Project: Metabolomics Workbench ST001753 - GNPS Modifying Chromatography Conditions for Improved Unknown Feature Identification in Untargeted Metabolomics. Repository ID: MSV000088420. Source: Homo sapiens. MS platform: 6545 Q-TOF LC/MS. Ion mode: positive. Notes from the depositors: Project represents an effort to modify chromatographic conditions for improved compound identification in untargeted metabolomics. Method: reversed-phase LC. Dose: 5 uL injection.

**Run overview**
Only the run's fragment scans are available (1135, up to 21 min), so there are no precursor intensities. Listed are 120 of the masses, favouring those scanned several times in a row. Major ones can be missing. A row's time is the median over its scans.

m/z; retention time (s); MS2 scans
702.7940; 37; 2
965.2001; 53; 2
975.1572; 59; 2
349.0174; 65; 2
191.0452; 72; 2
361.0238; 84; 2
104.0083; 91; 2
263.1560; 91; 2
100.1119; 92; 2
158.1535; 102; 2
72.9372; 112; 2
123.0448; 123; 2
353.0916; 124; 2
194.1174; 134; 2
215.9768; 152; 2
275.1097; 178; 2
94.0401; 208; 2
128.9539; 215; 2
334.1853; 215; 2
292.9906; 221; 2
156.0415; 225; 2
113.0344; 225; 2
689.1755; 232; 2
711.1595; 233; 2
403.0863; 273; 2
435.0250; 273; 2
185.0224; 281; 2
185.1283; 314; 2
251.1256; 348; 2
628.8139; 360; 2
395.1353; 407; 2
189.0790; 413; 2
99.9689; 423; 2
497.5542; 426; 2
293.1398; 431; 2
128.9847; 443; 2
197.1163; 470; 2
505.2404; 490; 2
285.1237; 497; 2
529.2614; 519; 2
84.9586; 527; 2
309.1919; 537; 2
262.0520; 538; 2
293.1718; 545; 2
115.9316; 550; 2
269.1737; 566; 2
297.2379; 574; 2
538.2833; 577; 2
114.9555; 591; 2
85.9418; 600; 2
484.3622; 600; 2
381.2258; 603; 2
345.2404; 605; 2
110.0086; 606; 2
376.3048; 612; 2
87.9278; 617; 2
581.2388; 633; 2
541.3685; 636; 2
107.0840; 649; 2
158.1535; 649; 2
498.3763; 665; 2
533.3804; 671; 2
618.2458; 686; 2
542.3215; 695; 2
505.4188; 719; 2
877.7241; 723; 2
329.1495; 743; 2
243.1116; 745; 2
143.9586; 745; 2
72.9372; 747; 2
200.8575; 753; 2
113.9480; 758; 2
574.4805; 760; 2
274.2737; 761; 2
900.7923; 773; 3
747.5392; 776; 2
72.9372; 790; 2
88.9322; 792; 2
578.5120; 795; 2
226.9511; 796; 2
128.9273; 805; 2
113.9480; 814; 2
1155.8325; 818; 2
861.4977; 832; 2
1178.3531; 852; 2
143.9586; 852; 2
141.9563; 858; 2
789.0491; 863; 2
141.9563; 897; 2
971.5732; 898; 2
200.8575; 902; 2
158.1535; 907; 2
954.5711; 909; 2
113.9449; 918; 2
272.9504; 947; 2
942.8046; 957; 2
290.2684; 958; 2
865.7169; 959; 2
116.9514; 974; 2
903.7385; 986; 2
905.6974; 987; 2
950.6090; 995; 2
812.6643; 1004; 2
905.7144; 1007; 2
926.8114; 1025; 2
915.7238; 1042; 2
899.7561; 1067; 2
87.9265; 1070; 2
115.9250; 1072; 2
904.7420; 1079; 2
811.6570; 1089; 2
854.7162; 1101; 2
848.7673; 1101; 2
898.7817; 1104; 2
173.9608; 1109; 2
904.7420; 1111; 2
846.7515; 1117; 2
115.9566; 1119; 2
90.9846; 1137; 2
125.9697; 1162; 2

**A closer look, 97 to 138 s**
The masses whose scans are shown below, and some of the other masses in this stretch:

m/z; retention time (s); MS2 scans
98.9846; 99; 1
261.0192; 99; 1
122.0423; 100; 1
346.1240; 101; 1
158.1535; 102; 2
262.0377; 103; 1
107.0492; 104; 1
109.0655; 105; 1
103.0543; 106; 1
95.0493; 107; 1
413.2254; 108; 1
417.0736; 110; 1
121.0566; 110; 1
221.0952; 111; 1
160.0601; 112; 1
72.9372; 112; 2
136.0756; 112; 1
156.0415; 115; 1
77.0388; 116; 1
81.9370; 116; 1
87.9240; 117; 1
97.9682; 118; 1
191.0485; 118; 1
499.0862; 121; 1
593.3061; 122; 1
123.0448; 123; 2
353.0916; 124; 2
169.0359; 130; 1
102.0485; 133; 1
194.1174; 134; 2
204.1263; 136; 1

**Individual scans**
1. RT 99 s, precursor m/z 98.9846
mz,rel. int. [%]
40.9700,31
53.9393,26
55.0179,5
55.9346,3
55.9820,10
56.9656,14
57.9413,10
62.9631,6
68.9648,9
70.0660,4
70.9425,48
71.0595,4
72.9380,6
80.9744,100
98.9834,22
Likely inorganic or metal-containing ion. Estimated probability 0.80.

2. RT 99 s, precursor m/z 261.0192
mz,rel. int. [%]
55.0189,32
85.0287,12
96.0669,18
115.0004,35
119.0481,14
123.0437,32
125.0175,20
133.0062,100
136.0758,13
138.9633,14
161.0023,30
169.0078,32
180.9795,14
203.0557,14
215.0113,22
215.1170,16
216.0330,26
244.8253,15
By mass alone: 85.0287 C4H5O2+, 55.0189 C3H3O+.

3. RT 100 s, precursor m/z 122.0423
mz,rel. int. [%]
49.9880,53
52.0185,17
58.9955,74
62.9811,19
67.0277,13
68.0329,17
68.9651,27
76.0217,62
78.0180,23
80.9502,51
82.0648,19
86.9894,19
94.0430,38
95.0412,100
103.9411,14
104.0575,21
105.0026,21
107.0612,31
No annotation.

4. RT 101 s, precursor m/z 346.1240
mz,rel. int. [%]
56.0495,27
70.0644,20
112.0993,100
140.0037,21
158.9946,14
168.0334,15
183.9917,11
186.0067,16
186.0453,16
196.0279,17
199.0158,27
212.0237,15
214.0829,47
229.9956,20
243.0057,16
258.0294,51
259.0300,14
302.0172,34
Mass differences fit C5H8O4 to 214.0829. By mass alone: 70.0644 C4H8N+, 56.0495 C3H6N+. Often a marker: 70.0644 (proline immonium); isomers are possible.

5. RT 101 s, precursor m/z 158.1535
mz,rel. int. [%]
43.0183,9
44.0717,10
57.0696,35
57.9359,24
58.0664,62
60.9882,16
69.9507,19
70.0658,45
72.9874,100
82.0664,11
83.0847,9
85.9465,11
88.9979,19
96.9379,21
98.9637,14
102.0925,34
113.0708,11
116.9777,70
Best ion formula, uncertain: C9H20NO+. Some main peaks are unassigned, so the spectrum may be mixed.

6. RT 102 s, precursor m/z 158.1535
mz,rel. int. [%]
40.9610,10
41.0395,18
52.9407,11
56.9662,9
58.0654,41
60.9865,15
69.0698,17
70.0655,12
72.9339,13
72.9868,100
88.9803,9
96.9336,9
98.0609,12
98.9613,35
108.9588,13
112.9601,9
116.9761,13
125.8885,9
Best ion formula, uncertain: C9H20NO+. Some main peaks are unassigned, so the spectrum may be mixed.

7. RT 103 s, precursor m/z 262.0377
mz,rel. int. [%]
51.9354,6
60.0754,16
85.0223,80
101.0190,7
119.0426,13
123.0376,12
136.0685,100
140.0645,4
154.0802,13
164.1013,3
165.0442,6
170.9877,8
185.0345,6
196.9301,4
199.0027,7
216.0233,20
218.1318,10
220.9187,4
Composition C9H12NO6S+; not identified further. A better scan would help confirm this. Some main peaks are unassigned, so the spectrum may be mixed.

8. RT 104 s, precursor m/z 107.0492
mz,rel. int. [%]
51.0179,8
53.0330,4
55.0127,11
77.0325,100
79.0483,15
Composition C7H7O+; not identified further. Some main peaks are unassigned, so the spectrum may be mixed.

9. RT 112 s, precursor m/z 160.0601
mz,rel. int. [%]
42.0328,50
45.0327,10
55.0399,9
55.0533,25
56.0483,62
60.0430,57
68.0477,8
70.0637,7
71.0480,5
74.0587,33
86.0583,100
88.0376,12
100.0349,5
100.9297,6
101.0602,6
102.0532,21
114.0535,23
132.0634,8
Best ion formula, uncertain: C6H10NO4+. This spectrum alone may not be enough to confirm it.

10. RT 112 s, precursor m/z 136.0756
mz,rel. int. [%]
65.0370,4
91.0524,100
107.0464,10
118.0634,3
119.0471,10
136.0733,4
Composition C8H10NO+; not identified further. A better scan would help confirm this. Some main peaks are unassigned, so the spectrum may be mixed.

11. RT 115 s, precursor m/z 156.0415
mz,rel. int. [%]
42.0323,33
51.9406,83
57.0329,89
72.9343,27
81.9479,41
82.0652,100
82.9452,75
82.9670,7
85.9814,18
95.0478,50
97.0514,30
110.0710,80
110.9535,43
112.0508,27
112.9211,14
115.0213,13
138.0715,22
Mass differences fit CO2 to 112.0508. By mass alone: 57.0329 C3H5O+.

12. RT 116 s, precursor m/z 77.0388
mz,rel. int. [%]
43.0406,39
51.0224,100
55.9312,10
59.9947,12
Composition C6H5+; not identified further. This ion alone may not settle the call. Estimated probability 0.98.
Annotated peaks: 51.0224 = C4H3+ loss of C2H2

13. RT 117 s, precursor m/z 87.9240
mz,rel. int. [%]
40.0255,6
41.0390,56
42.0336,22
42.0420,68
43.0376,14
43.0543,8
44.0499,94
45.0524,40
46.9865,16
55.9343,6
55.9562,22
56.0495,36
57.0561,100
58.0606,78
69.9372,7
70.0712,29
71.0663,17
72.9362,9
No annotation.

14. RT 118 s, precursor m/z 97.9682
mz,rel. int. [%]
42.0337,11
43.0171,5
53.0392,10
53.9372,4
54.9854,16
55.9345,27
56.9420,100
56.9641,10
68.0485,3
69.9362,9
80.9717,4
Likely inorganic or metal-containing ion. Estimated probability 0.80.

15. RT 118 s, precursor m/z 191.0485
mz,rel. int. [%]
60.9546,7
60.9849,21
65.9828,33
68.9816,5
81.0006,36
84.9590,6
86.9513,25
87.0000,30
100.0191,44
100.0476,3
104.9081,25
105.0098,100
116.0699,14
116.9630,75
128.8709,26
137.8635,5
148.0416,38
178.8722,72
Mass differences fit HNCO to 148.0416. By mass alone: 116.0699 C5H10NO2+.

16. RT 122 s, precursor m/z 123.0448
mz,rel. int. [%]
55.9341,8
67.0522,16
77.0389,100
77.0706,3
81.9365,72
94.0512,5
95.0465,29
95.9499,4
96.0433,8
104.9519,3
Best ion formula, uncertain: C7H7O2+. This spectrum alone may not be enough to confirm it.

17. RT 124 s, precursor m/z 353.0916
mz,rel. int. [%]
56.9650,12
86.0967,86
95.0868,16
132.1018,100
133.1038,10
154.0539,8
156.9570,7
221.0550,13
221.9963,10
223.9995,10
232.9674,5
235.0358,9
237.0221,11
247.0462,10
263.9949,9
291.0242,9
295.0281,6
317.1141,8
Ranked ion formulas (unconfirmed): C14H17N4O5S+, score 0.22. By mass alone: 86.0967 C5H12N+. Often a marker: 86.0967 (leucine or isoleucine immonium); isomers are possible.

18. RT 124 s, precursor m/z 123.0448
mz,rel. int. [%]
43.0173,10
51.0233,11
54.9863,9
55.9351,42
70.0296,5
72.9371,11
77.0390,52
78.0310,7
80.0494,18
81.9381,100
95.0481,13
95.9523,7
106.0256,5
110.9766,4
Best ion formula, uncertain: C7H7O2+. This spectrum alone may not be enough to confirm it. Some main peaks are unassigned, so the spectrum may be mixed.

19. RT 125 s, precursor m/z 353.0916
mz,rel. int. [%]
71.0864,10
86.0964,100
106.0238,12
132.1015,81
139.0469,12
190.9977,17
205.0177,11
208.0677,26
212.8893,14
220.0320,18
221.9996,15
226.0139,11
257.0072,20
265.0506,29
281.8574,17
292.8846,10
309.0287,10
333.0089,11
By mass alone: 86.0964 C5H12N+, 71.0864 C5H11+. Often a marker: 86.0964 (leucine or isoleucine immonium); isomers are possible.

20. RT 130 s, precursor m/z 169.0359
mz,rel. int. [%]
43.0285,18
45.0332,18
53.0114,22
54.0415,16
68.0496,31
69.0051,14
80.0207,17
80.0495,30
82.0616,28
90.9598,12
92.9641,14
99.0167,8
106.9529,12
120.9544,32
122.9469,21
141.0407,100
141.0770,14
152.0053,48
[M+H]+ of C5H4N4O3; best candidate, uncertain: Uric acid, O=c1[nH]c(=O)c2[nH]c(O)nc2[nH]1. Some main peaks are unassigned, so the spectrum may be mixed.

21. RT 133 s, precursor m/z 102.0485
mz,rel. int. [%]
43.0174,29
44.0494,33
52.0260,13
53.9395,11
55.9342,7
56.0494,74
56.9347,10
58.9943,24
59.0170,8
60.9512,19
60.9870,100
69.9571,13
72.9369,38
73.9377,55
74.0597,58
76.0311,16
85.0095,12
No annotation.

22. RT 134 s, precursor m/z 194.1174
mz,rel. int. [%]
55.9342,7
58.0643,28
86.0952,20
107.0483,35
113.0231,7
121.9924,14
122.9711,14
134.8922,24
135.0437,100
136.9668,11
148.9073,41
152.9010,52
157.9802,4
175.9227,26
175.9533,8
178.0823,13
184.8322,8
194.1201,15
Likely formula C11H15NO2 ([M+H]+, ion C11H16NO2+).

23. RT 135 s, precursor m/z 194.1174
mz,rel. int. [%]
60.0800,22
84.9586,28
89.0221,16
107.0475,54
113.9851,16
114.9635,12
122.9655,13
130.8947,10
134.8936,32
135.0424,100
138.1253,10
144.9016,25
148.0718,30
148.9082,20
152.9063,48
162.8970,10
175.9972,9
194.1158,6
Likely formula C11H15NO2 ([M+H]+, ion C11H16NO2+). Some main peaks are unassigned, so the spectrum may be mixed.

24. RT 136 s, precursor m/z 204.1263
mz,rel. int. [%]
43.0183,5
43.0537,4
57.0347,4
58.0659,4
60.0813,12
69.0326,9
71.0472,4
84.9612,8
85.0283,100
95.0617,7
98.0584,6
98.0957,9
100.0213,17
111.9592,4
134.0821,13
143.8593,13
By mass alone: 98.0957 C6H12N+, 60.0813 C3H10N+.

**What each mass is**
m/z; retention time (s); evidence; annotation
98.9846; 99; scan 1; probably an inorganic or metal-containing ion
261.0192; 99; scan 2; unassigned
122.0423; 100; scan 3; unassigned
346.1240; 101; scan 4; unassigned
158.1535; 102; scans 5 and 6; tentatively C9H20NO+ (the spectrum may be mixed)
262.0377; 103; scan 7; probably C9H12NO6S+ (the spectrum may be mixed)
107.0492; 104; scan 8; probably C7H7O+ (the spectrum may be mixed)
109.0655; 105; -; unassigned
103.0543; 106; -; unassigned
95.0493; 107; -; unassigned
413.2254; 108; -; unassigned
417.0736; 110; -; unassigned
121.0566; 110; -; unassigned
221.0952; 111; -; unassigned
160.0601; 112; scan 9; tentatively C6H10NO4+
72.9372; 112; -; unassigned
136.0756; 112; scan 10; probably C8H10NO+ (the spectrum may be mixed)
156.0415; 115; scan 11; unassigned
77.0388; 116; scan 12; probably C6H5+
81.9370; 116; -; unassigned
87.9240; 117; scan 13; unassigned
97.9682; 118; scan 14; probably an inorganic or metal-containing ion
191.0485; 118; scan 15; unassigned
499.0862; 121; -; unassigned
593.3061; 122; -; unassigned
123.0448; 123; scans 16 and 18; tentatively C7H7O2+
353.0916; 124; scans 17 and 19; unassigned
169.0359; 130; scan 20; tentatively Uric acid, C5H4N4O3 [M+H]+ (the spectrum may be mixed)
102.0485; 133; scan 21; unassigned
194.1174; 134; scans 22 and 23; probably C11H15NO2 [M+H]+
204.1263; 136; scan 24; unassigned